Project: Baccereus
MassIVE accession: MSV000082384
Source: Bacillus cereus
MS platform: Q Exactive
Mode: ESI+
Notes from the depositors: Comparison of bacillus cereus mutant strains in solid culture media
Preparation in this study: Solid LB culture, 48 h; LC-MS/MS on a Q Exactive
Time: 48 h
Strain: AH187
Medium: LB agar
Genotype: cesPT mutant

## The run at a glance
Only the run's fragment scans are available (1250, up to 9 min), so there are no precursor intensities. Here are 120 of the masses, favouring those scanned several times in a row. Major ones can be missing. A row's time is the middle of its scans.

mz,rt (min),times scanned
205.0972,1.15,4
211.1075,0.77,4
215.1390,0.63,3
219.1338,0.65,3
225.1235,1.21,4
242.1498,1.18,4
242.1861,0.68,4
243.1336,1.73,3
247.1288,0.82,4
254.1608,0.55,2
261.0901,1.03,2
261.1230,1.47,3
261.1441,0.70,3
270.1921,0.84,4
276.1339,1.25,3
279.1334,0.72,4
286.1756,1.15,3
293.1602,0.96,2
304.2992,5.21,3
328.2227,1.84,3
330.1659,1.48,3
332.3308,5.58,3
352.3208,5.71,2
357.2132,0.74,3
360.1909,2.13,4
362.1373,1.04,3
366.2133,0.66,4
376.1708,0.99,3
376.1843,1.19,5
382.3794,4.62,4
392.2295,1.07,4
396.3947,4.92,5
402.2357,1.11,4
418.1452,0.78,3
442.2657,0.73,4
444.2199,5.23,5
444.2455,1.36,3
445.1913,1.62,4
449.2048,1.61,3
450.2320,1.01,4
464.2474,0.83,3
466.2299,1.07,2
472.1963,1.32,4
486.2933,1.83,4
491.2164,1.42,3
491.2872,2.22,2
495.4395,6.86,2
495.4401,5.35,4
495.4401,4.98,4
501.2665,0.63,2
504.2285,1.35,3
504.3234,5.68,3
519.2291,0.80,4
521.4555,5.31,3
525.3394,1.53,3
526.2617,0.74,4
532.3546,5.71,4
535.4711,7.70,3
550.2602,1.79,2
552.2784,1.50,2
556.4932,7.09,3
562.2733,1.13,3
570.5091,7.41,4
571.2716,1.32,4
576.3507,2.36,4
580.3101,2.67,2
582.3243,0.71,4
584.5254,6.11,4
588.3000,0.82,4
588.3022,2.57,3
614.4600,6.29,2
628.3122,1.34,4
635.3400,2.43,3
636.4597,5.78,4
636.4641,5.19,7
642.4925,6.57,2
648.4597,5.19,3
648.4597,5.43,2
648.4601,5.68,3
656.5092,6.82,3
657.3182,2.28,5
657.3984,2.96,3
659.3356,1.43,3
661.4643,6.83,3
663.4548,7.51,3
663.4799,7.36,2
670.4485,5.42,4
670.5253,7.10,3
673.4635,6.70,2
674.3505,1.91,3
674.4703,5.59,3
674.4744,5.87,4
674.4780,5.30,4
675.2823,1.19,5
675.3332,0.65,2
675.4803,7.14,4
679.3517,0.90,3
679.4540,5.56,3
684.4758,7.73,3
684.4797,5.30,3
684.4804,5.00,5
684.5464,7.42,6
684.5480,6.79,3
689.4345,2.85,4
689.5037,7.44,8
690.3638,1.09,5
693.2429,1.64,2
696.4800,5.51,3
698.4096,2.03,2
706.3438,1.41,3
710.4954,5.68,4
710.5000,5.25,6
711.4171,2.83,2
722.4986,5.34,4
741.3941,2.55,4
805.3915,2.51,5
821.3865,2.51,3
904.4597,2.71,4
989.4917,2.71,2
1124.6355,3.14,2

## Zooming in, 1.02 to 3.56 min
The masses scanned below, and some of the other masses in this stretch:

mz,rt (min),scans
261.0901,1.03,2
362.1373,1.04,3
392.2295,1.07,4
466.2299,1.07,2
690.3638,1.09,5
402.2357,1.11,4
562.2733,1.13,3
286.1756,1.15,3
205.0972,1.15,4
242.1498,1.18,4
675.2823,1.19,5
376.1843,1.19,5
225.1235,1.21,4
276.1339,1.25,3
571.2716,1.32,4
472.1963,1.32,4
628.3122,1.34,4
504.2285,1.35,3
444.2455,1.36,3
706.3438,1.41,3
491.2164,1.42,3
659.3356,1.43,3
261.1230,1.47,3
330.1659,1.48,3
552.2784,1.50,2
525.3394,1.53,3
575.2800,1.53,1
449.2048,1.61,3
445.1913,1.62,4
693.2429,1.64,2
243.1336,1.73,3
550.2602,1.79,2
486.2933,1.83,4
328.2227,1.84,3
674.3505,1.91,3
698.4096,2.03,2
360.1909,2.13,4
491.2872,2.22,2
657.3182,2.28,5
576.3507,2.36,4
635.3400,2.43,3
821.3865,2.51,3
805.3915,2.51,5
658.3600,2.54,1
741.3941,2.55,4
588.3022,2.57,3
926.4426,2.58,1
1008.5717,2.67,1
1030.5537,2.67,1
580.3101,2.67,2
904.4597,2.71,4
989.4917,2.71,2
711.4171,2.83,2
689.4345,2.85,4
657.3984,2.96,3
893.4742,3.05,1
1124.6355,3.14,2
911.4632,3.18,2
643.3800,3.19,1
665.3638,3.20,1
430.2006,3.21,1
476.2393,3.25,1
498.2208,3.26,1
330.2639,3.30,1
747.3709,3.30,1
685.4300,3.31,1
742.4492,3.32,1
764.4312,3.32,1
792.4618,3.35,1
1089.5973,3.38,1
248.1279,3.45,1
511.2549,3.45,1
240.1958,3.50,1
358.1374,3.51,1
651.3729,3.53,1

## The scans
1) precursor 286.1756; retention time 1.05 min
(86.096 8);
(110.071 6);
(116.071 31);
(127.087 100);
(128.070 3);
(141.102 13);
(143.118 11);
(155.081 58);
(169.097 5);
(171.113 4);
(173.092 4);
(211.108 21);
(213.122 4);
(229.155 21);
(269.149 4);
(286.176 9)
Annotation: Likely formula C13H23N3O4 ([M+H]+, ion C13H24N3O4+). Confidence 0.99. Likely class: Polypeptides.
Ranked candidates for C13H23N3O4 [M+H]+: Gly-Pro-Ile, CCC(C)C(NC(=O)C1CCCN1C(=O)CN)C(=O)O: 20%; Gly-Pro-Leu, CC(C)CC(NC(=O)C1CCCN1C(=O)CN)C(=O)O: 17%; not listed: 63%
Peak assignments: m/z 286.176 C13H24N3O4+ precursor; m/z 269.149 C13H21N2O4+ loss of NH3; m/z 229.155 C11H21N2O3+ loss of C2H3NO; m/z 211.108 C10H15N2O3+ loss of C3H9NO; m/z 169.097 C8H13N2O2+; m/z 155.081 C7H11N2O2+; m/z 143.118 C7H15N2O+; m/z 141.102 C7H13N2O+; m/z 127.087 C6H11N2O+; m/z 116.071 C5H10NO2+; m/z 110.071 C5H8N3+; m/z 86.096 C5H12N+

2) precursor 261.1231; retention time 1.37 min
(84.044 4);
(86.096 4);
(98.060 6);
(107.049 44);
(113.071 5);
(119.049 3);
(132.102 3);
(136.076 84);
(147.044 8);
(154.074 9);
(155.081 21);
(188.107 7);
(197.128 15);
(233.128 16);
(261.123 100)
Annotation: [M+H]+ of C14H16N2O3. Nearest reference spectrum cyclo(tyrosyl-prolyl), O=C1C(Cc2ccc(O)cc2)N=C(O)C2CCCN12; the fit is partial, so an isomer is as likely.
Peak assignments: m/z 261.123 C14H17N2O3+ precursor; m/z 233.128 C13H17N2O2+ loss of CO; m/z 188.107 C12H14NO+ loss of C2H3NO2; m/z 155.081 C7H11N2O2+; m/z 154.074 C7H10N2O2+•; m/z 147.044 C9H7O2+; m/z 136.076 C8H10NO+; m/z 119.049 C8H7O+; m/z 113.071 C5H9N2O+; m/z 107.049 C7H7O+; m/z 98.060 C5H8NO+

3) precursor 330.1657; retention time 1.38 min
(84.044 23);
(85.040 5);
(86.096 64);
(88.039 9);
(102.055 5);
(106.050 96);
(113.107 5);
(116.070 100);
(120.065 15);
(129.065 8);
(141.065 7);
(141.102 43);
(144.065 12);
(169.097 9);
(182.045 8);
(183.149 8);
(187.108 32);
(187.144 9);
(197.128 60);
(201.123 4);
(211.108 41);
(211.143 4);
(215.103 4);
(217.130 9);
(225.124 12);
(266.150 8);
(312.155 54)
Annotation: Likely formula C14H23N3O6 ([M+H]+, ion C14H24N3O6+). Confidence 0.75.
Peak assignments: m/z 312.155 C14H22N3O5+ loss of H2O; m/z 266.150 C13H20N3O3+ loss of CH2O2 + H2O; m/z 225.124 C11H17N2O3+; m/z 215.103 C9H15N2O4+; m/z 211.108 C10H15N2O3+; m/z 197.128 C10H17N2O2+; m/z 187.144 C9H19N2O2+; m/z 187.108 C8H15N2O3+; m/z 183.149 C10H19N2O+; m/z 182.045 C8H8NO4+; m/z 169.097 C8H13N2O2+; m/z 144.065 C6H10NO3+; m/z 141.102 C7H13N2O+; m/z 141.065 C6H9N2O2+; m/z 129.065 C5H9N2O2+; m/z 120.065 C4H10NO3+; m/z 116.070 C5H10NO2+; m/z 113.107 C6H13N2+; m/z 106.050 C3H8NO3+; m/z 102.055 C4H8NO2+; m/z 88.039 C3H6NO2+; m/z 86.096 C5H12N+; m/z 85.040 C3H5N2O+; m/z 84.044 C4H6NO+

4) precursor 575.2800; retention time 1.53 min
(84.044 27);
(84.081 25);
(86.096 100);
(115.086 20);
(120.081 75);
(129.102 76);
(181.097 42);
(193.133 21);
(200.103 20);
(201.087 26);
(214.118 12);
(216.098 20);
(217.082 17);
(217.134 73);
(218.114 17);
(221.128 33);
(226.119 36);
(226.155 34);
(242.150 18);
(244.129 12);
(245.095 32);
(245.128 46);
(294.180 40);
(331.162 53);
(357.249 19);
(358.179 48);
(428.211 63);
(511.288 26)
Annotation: By mass alone: 129.102 C6H13N2O+, 120.081 C8H10N+, 115.086 C5H11N2O+, 86.096 C5H12N+, 84.081 C5H10N+, 84.044 C4H6NO+.

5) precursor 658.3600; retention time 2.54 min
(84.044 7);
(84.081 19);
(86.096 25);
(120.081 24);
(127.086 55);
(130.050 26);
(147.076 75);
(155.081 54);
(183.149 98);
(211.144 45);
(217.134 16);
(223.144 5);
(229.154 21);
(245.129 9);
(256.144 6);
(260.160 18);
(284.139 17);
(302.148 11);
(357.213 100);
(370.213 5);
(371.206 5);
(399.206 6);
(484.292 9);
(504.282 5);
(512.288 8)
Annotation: By mass alone: 155.081 C7H11N2O2+, 147.076 C5H11N2O3+, 130.050 C5H8NO3+, 127.086 C6H11N2O+, 120.081 C8H10N+, 86.096 C5H12N+, 84.081 C5H10N+, 84.044 C4H6NO+.

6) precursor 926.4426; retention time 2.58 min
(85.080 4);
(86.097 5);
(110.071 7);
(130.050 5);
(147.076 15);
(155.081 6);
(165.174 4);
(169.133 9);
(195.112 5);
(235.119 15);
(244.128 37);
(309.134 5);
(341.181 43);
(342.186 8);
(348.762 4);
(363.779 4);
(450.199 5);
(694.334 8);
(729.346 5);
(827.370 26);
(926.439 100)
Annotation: Ion formula probably C42H65N9NaO11S+. Another ion of the same compound would help confirm this. Confidence 0.73.
Peak assignments: m/z 926.439 C42H65N9NaO11S+ precursor; m/z 827.370 C37H56N8NaO10S+ loss of C5H9NO; m/z 235.119 C11H15N4O2+; m/z 169.133 C9H17N2O+; m/z 155.081 C7H11N2O2+; m/z 147.076 C5H11N2O3+; m/z 130.050 C5H8NO3+; m/z 110.071 C5H8N3+; m/z 86.097 C5H12N+

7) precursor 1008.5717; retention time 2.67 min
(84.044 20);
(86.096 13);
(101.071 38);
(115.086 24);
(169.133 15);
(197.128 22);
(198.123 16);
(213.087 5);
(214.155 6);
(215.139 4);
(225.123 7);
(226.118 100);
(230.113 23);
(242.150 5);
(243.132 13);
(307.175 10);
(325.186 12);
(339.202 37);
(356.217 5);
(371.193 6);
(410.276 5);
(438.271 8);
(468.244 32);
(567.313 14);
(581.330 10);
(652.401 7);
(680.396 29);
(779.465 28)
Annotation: Tentatively CCC(C)C(NC(=O)C(CCC(=O)O)NC(=O)C(CC(C)C)NC(=O)C(CCC(N)=O)NC(=O)C1CCCN1C(=O)C(N)C(C)C)C(=O)NC(C(=O)N1CCCC1C(=O)NC(CC(N)=O)C(=O)O)C(C)C or a related isomer (C46H77N11O14, [M+H]+). Confidence 0.52.
Ranked candidates for C46H77N11O14 [M+H]+: CCC(C)C(NC(=O)C(CCC(=O)O)NC(=O)C(CC(C)C)NC(=O)C(CCC(N)=O)NC(=O)C1CCCN1C(=O)C(N)C(C)C)C(=O)NC(C(=O)N1CCCC1C(=O)NC(CC(N)=O)C(=O)O)C(C)C: 24%; not listed: 76%
Peak assignments: m/z 356.217 C17H30N3O5+; m/z 243.132 C9H17N5O3+•; m/z 242.150 C11H20N3O3+; m/z 230.113 C9H16N3O4+; m/z 226.118 C10H16N3O3+; m/z 225.123 C11H17N2O3+; m/z 215.139 C10H19N2O3+; m/z 214.155 C10H20N3O2+; m/z 213.087 C9H13N2O4+; m/z 198.123 C9H16N3O2+; m/z 197.128 C10H17N2O2+; m/z 169.133 C9H17N2O+; m/z 115.086 C5H11N2O+; m/z 101.071 C4H9N2O+; m/z 86.096 C5H12N+; m/z 84.044 C4H6NO+

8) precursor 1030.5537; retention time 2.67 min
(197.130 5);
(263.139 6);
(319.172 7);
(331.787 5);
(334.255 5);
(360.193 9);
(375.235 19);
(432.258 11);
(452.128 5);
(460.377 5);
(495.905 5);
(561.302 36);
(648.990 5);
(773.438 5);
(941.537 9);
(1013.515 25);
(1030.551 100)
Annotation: Appears at about the same time as scan 7, and together they fit one molecule, C46H77N11O14, as [M+H]+ there and [M+Na]+ here. That would make the ion C46H77N11NaO14+.

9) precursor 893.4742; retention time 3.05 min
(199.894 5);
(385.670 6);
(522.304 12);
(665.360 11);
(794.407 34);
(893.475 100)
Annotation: Likely formula C43H66N8O11 ([M+Na]+, ion C43H66N8NaO11+). Another ion of the same compound would help confirm this. Confidence 0.75.

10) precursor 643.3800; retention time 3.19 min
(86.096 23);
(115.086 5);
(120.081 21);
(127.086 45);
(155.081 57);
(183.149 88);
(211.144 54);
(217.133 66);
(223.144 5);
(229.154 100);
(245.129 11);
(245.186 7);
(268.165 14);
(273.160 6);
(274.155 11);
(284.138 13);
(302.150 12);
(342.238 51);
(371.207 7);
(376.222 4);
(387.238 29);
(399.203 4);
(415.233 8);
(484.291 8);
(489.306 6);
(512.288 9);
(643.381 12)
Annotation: Tentatively CCC(C)C(NC(=O)C1CCCN1C(=O)C(Cc1ccccc1)NC(=O)C1CCCN1C(=O)CN)C(=O)NC(CC(C)C)C(=O)O or a related isomer (C33H50N6O7, [M+H]+). Confidence 0.50.
Peak assignments: m/z 643.381 C33H51N6O7+ precursor; m/z 489.306 C26H41N4O5+; m/z 484.291 C26H38N5O4+; m/z 415.233 C22H31N4O4+; m/z 399.203 C21H27N4O4+; m/z 376.222 C20H30N3O4+; m/z 342.238 C17H32N3O4+; m/z 302.150 C16H20N3O3+; m/z 284.138 C14H16N6O+•; m/z 274.155 C15H20N3O2+; m/z 273.160 C16H21N2O2+; m/z 268.165 C13H22N3O3+; m/z 245.186 C12H25N2O3+; m/z 245.129 C14H17N2O2+; m/z 229.154 C11H21N2O3+; m/z 223.144 C12H19N2O2+; m/z 217.133 C13H17N2O+; m/z 211.144 C11H19N2O2+; m/z 183.149 C10H19N2O+; m/z 155.081 C7H11N2O2+; m/z 127.086 C6H11N2O+; m/z 120.081 C8H10N+; m/z 115.086 C5H11N2O+; m/z 86.096 C5H12N+

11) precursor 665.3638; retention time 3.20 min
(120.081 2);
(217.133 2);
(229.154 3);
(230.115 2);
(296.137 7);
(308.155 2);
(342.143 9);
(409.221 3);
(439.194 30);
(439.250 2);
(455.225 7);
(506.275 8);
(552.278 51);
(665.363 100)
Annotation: Appears at about the same time as scan 10, and together they fit one molecule, C33H50N6O7, as [M+H]+ there and [M+Na]+ here. The ion is then C33H50N6NaO7+.
Peak assignments: m/z 665.363 C33H50N6NaO7+ precursor; m/z 552.278 C27H39N5NaO6+; m/z 308.155 C10H22N5O6+; m/z 296.137 C15H19N3NaO2+; m/z 229.154 C11H21N2O3+; m/z 217.133 C13H17N2O+; m/z 120.081 C8H10N+

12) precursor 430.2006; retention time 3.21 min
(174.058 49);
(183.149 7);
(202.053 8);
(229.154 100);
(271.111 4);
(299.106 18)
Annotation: Likely formula C19H31N3O6S ([M+H]+, ion C19H32N3O6S+). Confidence 0.92.
Peak assignments: m/z 299.106 C13H19N2O4S+; m/z 229.154 C11H21N2O3+; m/z 202.053 C8H12NO3S+; m/z 183.149 C10H19N2O+; m/z 174.058 C7H12NO2S+

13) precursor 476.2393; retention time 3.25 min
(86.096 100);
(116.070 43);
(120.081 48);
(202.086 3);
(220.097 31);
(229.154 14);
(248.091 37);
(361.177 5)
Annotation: Likely formula C24H33N3O7 ([M+H]+, ion C24H34N3O7+). Confidence 1.00. Likely class: Carboxylic acids and derivatives.
Ranked candidates for C24H33N3O7 [M+H]+: CC(C)CC(NC(=O)C(Cc1ccccc1)NC(=O)CCC(=O)O)C(=O)N1CCCC1C(=O)O (in silico): 13%; CCC(C)C(NC(=O)C(Cc1ccccc1)NC(=O)CCC(=O)O)C(=O)N1CCCC1C(=O)O (in silico): 10%; not listed: 77%
Peak assignments: m/z 361.177 C19H25N2O5+; m/z 248.091 C13H14NO4+; m/z 229.154 C11H21N2O3+; m/z 220.097 C12H14NO3+; m/z 120.081 C8H10N+; m/z 116.070 C5H10NO2+; m/z 86.096 C5H12N+

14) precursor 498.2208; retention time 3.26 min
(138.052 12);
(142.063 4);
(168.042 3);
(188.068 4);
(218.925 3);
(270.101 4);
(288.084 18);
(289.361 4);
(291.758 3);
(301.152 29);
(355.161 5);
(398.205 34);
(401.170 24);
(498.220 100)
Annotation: Elutes with scan 13, and the two masses fit one molecule, C24H33N3O7, as [M+H]+ there and [M+Na]+ here. So this ion is probably C24H33N3NaO7+.
Ranked candidates for C24H33N3O7 [M+Na]+: CCC(C)C(NC(=O)C(Cc1ccccc1)NC(=O)CCC(=O)O)C(=O)N1CCCC1C(=O)O (in silico): 9%; CC(C)CC(NC(=O)C(Cc1ccccc1)NC(=O)CCC(=O)O)C(=O)N1CCCC1C(=O)O (in silico): 8%; not listed: 83%
Peak assignments: m/z 498.220 C24H33N3NaO7+ precursor; m/z 401.170 C21H25N2O6+ loss of C3H8NNaO; m/z 398.205 C20H29N3NaO4+; m/z 355.161 C18H24N2NaO4+; m/z 301.152 C15H22N2NaO3+; m/z 288.084 C13H15NNaO5+; m/z 188.068 C9H11NNaO2+; m/z 168.042 C9H7NNaO+; m/z 142.063 C8H9NNa+; m/z 138.052 C5H9NNaO2+

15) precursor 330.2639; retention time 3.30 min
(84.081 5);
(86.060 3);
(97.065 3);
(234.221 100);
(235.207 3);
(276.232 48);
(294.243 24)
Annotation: Likely formula C18H35NO4 ([M+H]+, ion C18H36NO4+). Confidence 0.95.
Peak assignments: m/z 294.243 C18H32NO2+ loss of 2 H2O; m/z 276.232 C18H30NO+ loss of 3 H2O; m/z 234.221 C16H28N+; m/z 84.081 C5H10N+

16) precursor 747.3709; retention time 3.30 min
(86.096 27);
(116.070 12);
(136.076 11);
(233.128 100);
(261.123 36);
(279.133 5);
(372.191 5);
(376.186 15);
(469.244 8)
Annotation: Likely formula C39H50N6O9 ([M+H]+, ion C39H51N6O9+). Confidence 0.97.
Ranked candidates for C39H50N6O9 [M+H]+: CC(C)CC(NC(=O)C(Cc1ccccc1)NC(=O)C1CCC(=O)N1)C(=O)N1CCCC1C(=O)NC(Cc1ccc(O)cc1)C(=O)N1CCCC1C(=O)O (in silico): 18%; not listed: 82%
Peak assignments: m/z 376.186 C19H26N3O5+; m/z 372.191 C20H26N3O4+; m/z 279.133 C14H19N2O4+; m/z 261.123 C14H17N2O3+; m/z 233.128 C13H17N2O2+; m/z 136.076 C8H10NO+; m/z 116.070 C5H10NO2+; m/z 86.096 C5H12N+

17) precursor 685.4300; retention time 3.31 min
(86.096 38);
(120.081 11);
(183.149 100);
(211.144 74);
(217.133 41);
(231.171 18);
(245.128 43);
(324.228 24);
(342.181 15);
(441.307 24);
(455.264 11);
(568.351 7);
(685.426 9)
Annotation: Likely formula C36H56N6O7 ([M+H]+, ion C36H57N6O7+). Confidence 0.98.
Peak assignments: m/z 685.426 C36H57N6O7+ precursor; m/z 455.264 C25H35N4O4+; m/z 441.307 C22H41N4O5+; m/z 342.181 C19H24N3O3+; m/z 324.228 C17H30N3O3+; m/z 245.128 C14H17N2O2+; m/z 231.171 C11H23N2O3+; m/z 217.133 C13H17N2O+; m/z 211.144 C11H19N2O2+; m/z 183.149 C10H19N2O+; m/z 120.081 C8H10N+; m/z 86.096 C5H12N+

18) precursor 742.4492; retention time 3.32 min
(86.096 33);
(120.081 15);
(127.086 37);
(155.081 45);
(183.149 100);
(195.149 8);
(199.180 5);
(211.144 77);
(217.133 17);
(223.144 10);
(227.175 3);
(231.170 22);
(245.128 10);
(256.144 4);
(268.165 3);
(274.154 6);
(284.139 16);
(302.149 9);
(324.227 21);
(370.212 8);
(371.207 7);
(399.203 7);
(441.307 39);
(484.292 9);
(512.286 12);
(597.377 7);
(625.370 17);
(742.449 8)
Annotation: Likely formula C38H59N7O8 ([M+H]+, ion C38H60N7O8+). Confidence 0.96.
Ranked candidates for C38H59N7O8 [M+H]+: CCC(C)C(NC(=O)C(NC(=O)C1CCCN1C(=O)C(Cc1ccccc1)NC(=O)C1CCCN1C(=O)CN)C(C)CC)C(=O)NC(C(=O)O)C(C)C: 48%; CCC(C)C(NC(=O)C1CCCN1C(=O)C(Cc1ccccc1)NC(=O)C1CCCN1C(=O)CN)C(=O)NC(CC(C)C)C(=O)NC(C(=O)O)C(C)C: 12%; not listed: 40%
Peak assignments: m/z 742.449 C38H60N7O8+ precursor; m/z 625.370 C33H49N6O6+; m/z 512.286 C27H38N5O5+; m/z 441.307 C22H41N4O5+; m/z 370.212 C21H28N3O3+; m/z 324.227 C17H30N3O3+; m/z 302.149 C16H20N3O3+; m/z 284.139 C16H18N3O2+; m/z 274.154 C15H20N3O2+; m/z 256.144 C15H18N3O+; m/z 245.128 C14H17N2O2+; m/z 231.170 C11H23N2O3+; m/z 223.144 C12H19N2O2+; m/z 217.133 C13H17N2O+; m/z 211.144 C11H19N2O2+; m/z 199.180 C11H23N2O+; m/z 195.149 C11H19N2O+; m/z 183.149 C10H19N2O+; m/z 155.081 C7H11N2O2+; m/z 127.086 C6H11N2O+; m/z 120.081 C8H10N+; m/z 86.096 C5H12N+

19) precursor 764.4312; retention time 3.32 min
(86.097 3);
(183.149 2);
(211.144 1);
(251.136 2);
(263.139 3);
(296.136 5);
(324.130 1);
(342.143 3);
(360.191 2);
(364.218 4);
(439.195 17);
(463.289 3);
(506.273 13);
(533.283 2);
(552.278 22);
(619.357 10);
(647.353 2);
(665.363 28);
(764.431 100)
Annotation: Comes out with scan 18, and the two masses fit one molecule, C38H59N7O8, as [M+H]+ there and [M+Na]+ here. Tentatively CCC(C)C(NC(=O)C(NC(=O)C1CCCN1C(=O)C(Cc1ccccc1)NC(=O)C1CCCN1C(=O)CN)C(C)CC)C(=O)NC(C(=O)O)C(C)C or a related isomer (C38H59N7O8, [M+Na]+). Confidence 0.52.
Ranked candidates for C38H59N7O8 [M+Na]+: CCC(C)C(NC(=O)C(NC(=O)C1CCCN1C(=O)C(Cc1ccccc1)NC(=O)C1CCCN1C(=O)CN)C(C)CC)C(=O)NC(C(=O)O)C(C)C: 34%; CCC(C)C(NC(=O)C1CCCN1C(=O)C(Cc1ccccc1)NC(=O)C1CCCN1C(=O)CN)C(=O)NC(CC(C)C)C(=O)NC(C(=O)O)C(C)C: 16%; not listed: 50%
Peak assignments: m/z 764.431 C38H59N7NaO8+ precursor; m/z 263.139 C14H19N2O3+; m/z 251.136 C11H20N2NaO3+; m/z 183.149 C10H19N2O+; m/z 86.097 C5H12N+

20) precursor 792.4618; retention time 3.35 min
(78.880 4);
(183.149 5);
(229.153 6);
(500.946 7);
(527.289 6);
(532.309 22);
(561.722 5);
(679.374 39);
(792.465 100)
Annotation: Ion formula C40H63N7NaO8+; adduct and structure open. This scan alone may not settle the call.

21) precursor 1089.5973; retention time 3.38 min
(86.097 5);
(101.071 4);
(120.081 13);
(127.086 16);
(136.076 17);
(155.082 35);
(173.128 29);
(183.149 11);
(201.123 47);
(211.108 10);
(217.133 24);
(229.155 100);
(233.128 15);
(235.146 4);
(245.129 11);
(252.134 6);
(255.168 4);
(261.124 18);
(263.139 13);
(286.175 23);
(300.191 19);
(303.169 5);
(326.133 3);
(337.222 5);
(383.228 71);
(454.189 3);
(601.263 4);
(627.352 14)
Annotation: Likely formula C55H80N10O13 ([M+H]+, ion C55H81N10O13+). Confidence 0.91.
Ranked candidates for C55H80N10O13 [M+H]+: CCC(C)C(NC(=O)C1CCCN1C(=O)CNC(=O)C1CCCN1C(=O)C(Cc1ccccc1)NC(=O)C1CCCN1C(=O)C(Cc1ccc(O)cc1)NC(=O)C(NC(=O)C(CC(C)C)NC(=O)C(N)CO)C(C)C)C(=O)O: 49%; not listed: 51%
Peak assignments: m/z 300.191 C14H26N3O4+; m/z 286.175 C13H24N3O4+; m/z 263.139 C14H19N2O3+; m/z 261.124 C14H17N2O3+; m/z 255.168 C9H19N8O+; m/z 252.134 C12H18N3O3+; m/z 245.129 C14H17N2O2+; m/z 233.128 C13H17N2O2+; m/z 229.155 C11H21N2O3+; m/z 217.133 C13H17N2O+; m/z 211.108 C10H15N2O3+; m/z 201.123 C9H17N2O3+; m/z 183.149 C10H19N2O+; m/z 173.128 C8H17N2O2+; m/z 155.082 C7H11N2O2+; m/z 136.076 C8H10NO+; m/z 127.086 C6H11N2O+; m/z 120.081 C8H10N+; m/z 86.097 C5H12N+

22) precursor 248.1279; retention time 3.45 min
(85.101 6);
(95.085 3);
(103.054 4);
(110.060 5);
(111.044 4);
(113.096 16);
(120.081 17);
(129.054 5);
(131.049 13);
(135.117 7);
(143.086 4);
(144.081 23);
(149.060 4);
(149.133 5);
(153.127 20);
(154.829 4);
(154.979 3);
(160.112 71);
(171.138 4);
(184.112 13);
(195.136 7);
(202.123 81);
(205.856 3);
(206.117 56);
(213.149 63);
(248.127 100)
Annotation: Likely formula C14H17NO3 ([M+H]+, ion C14H18NO3+). Confidence 0.94.
Ranked candidates for C14H17NO3 [M+H]+: 2-(4-oxopent-2-en-2-ylamino)-3-phenylpropanoic acid, CC(=O)C=C(C)NC(Cc1ccccc1)C(=O)O: 44%; not listed: 56%
Peak assignments: m/z 248.127 C14H18NO3+ precursor; m/z 206.117 C12H16NO2+ loss of C2H2O; m/z 202.123 C13H16NO+ loss of CH2O2; m/z 184.112 C13H14N+ loss of CH2O2 + H2O; m/z 160.112 C11H14N+ loss of C3H4O3; m/z 149.133 C11H17+ loss of C3HNO3; m/z 149.060 C9H9O2+ loss of C5H9NO; m/z 144.081 C10H10N+; m/z 143.086 C11H11+; m/z 135.117 C10H15+; m/z 131.049 C9H7O+; m/z 129.054 C6H9O3+; m/z 120.081 C8H10N+; m/z 113.096 C7H13O+; m/z 111.044 C6H7O2+; m/z 110.060 C6H8NO+; m/z 103.054 C8H7+; m/z 85.101 C6H13+

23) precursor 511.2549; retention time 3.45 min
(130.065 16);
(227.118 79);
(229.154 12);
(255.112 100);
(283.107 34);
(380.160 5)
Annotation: Likely formula C27H34N4O6 ([M+H]+, ion C27H35N4O6+). Confidence 0.95.
Peak assignments: m/z 380.160 C21H22N3O4+; m/z 283.107 C16H15N2O3+; m/z 255.112 C15H15N2O2+; m/z 229.154 C11H21N2O3+; m/z 227.118 C14H15N2O+; m/z 130.065 C9H8N+

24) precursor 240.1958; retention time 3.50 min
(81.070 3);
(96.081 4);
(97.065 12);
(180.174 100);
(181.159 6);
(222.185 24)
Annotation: Likely formula C14H25NO2 ([M+H]+, ion C14H26NO2+). Confidence 0.85.
Ranked candidates for C14H25NO2 [M+H]+: N-[(2R,3S,8Z)-3-hydroxydodeca-8,11-dien-2-yl]acetamide, C=CCC=CCCCCC(O)C(C)NC(C)=O: 11%; not listed: 89%
Peak assignments: m/z 222.185 C14H24NO+ loss of H2O; m/z 181.159 C12H21O+ loss of C2H5NO; m/z 180.174 C12H22N+ loss of C2H4O2; m/z 97.065 C6H9O+

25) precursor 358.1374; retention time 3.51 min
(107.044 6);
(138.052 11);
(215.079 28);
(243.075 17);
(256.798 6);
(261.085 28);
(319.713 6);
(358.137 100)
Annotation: Ion formula probably C16H19F3N3O3+. Confidence 0.57.
Peak assignments: m/z 358.137 C16H19F3N3O3+ precursor; m/z 261.085 C11H12F3N2O2+ loss of C5H7NO; m/z 215.079 C10H10F3N2+; m/z 138.052 C5H7F3N+

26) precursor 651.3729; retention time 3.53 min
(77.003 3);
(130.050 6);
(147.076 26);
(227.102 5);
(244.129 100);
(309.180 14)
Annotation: Ion formula C31H51N6O9+; adduct and structure open. Confidence 0.95.
Peak assignments: m/z 309.180 C16H25N2O4+; m/z 244.129 C10H18N3O4+; m/z 227.102 C10H15N2O4+; m/z 147.076 C5H11N2O3+; m/z 130.050 C5H8NO3+

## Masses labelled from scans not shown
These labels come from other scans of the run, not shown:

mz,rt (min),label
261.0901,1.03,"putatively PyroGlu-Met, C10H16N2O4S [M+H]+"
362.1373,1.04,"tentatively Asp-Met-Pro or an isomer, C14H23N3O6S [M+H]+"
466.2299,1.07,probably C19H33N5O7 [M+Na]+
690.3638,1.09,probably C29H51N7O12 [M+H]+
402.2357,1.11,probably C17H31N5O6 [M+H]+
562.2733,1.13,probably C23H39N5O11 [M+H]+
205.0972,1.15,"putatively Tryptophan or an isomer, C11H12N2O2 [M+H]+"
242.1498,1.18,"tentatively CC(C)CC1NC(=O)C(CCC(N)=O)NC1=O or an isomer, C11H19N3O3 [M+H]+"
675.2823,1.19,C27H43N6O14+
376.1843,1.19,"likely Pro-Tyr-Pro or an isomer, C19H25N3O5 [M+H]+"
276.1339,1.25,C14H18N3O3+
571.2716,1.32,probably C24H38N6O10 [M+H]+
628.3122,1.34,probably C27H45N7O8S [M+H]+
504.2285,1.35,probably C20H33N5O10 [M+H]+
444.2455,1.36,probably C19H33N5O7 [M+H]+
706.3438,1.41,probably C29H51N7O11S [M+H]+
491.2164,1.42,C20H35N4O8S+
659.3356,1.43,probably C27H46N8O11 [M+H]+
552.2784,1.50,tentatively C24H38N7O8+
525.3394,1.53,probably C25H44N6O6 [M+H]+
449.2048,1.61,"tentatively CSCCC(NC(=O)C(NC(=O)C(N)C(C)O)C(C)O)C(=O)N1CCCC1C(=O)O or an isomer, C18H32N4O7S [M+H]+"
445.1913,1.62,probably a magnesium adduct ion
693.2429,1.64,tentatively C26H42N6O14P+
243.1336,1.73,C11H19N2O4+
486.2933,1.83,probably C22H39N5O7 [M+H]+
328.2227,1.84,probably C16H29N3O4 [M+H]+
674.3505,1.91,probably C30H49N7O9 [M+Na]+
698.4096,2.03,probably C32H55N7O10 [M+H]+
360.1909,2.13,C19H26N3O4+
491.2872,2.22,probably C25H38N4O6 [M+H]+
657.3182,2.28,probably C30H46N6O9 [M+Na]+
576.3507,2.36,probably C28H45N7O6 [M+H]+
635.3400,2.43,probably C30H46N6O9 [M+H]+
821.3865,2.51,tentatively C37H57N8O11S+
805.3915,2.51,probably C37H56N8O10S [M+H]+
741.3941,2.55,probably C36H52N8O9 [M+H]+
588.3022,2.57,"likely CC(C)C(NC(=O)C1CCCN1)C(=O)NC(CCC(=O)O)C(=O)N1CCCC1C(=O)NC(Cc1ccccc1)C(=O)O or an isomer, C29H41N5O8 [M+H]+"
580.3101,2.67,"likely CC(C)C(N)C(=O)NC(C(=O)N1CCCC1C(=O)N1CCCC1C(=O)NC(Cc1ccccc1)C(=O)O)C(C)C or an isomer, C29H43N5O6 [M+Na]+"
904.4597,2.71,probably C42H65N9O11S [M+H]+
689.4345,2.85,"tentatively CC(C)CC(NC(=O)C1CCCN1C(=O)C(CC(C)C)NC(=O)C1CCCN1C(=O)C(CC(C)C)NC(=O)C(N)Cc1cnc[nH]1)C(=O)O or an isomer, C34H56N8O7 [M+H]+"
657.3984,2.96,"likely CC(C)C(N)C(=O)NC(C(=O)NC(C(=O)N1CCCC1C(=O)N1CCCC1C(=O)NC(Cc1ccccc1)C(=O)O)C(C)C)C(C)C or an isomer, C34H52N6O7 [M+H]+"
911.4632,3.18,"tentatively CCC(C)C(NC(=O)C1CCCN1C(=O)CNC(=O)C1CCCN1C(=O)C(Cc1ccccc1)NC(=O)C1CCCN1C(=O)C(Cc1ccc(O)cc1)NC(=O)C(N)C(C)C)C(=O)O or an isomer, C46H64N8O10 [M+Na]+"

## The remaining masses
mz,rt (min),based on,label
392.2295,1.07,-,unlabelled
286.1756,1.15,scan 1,probably C13H23N3O4 [M+H]+
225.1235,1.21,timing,probably [M+H-NH3]+ of the molecule that gives 242.1498 (tentatively CC(C)CC1NC(=O)C(CCC(N)=O)NC1=O or an isomer)
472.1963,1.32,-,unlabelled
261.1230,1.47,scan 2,"tentatively cyclo(tyrosyl-prolyl) or an isomer, C14H16N2O3 [M+H]+"
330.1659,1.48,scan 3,probably C14H23N3O6 [M+H]+
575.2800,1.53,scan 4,unlabelled
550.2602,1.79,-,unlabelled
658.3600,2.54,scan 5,unlabelled
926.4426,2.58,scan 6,tentatively C42H65N9NaO11S+
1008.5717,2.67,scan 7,"tentatively CCC(C)C(NC(=O)C(CCC(=O)O)NC(=O)C(CC(C)C)NC(=O)C(CCC(N)=O)NC(=O)C1CCCN1C(=O)C(N)C(C)C)C(=O)NC(C(=O)N1CCCC1C(=O)NC(CC(N)=O)C(=O)O)C(C)C or an isomer, C46H77N11O14 [M+H]+"
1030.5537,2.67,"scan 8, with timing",probably [M+Na]+ of the molecule that gives 1008.5717 (C46H77N11O14)
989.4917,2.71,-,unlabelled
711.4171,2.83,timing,probably [M+Na]+ of the molecule that gives 689.4345 (C34H56N8O7)
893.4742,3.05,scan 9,probably C43H66N8O11 [M+Na]+
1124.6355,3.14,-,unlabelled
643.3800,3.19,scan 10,"tentatively CCC(C)C(NC(=O)C1CCCN1C(=O)C(Cc1ccccc1)NC(=O)C1CCCN1C(=O)CN)C(=O)NC(CC(C)C)C(=O)O or an isomer, C33H50N6O7 [M+H]+"
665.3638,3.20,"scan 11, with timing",probably [M+Na]+ of the molecule that gives 643.3800 (C33H50N6O7)
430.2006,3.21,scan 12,probably C19H31N3O6S [M+H]+
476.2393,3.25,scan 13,probably C24H33N3O7 [M+H]+
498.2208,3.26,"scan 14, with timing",probably [M+Na]+ of the molecule that gives 476.2393 (C24H33N3O7)
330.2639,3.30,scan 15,probably C18H35NO4 [M+H]+
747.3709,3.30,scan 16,probably C39H50N6O9 [M+H]+
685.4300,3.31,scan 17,probably C36H56N6O7 [M+H]+
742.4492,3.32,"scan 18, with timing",probably [M+H]+ of the molecule that gives 764.4312 (C38H59N7O8)
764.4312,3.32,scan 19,"tentatively CCC(C)C(NC(=O)C(NC(=O)C1CCCN1C(=O)C(Cc1ccccc1)NC(=O)C1CCCN1C(=O)CN)C(C)CC)C(=O)NC(C(=O)O)C(C)C or an isomer, C38H59N7O8 [M+Na]+"
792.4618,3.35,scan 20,probably C40H63N7NaO8+
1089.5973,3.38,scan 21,probably C55H80N10O13 [M+H]+
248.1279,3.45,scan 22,probably C14H17NO3 [M+H]+
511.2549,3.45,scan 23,probably C27H34N4O6 [M+H]+
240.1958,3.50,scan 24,probably C14H25NO2 [M+H]+
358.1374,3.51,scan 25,tentatively C16H19F3N3O3+
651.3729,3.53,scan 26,C31H51N6O9+

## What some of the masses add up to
- At 1.18 min, 2 masses probably come from one molecule, tentatively CC(C)CC1NC(=O)C(CCC(N)=O)NC1=O or an isomer (C11H19N3O3): 242.1498 [M+H]+ and 225.1235 [M+H-NH3]+.
- At 2.67 min, 2 masses probably come from one molecule, tentatively CCC(C)C(NC(=O)C(CCC(=O)O)NC(=O)C(CC(C)C)NC(=O)C(CCC(N)=O)NC(=O)C1CCCN1C(=O)C(N)C(C)C)C(=O)NC(C(=O)N1CCCC1C(=O)NC(CC(N)=O)C(=O)O)C(C)C or an isomer (C46H77N11O14): 1008.5717 [M+H]+ and 1030.5537 [M+Na]+.
- At 2.85 min, 2 masses probably come from one molecule, tentatively CC(C)CC(NC(=O)C1CCCN1C(=O)C(CC(C)C)NC(=O)C1CCCN1C(=O)C(CC(C)C)NC(=O)C(N)Cc1cnc[nH]1)C(=O)O or an isomer (C34H56N8O7): 689.4345 [M+H]+ and 711.4171 [M+Na]+.
- At 3.19 min, 2 masses probably come from one molecule, tentatively CCC(C)C(NC(=O)C1CCCN1C(=O)C(Cc1ccccc1)NC(=O)C1CCCN1C(=O)CN)C(=O)NC(CC(C)C)C(=O)O or an isomer (C33H50N6O7): 643.3800 [M+H]+ and 665.3638 [M+Na]+.
- At 3.25 min, 2 masses probably come from one molecule, C24H33N3O7: 476.2393 [M+H]+ and 498.2208 [M+Na]+.
- At 3.32 min, 2 masses probably come from one molecule, tentatively CCC(C)C(NC(=O)C(NC(=O)C1CCCN1C(=O)C(Cc1ccccc1)NC(=O)C1CCCN1C(=O)CN)C(C)CC)C(=O)NC(C(=O)O)C(C)C or an isomer (C38H59N7O8): 764.4312 [M+Na]+ and 742.4492 [M+H]+.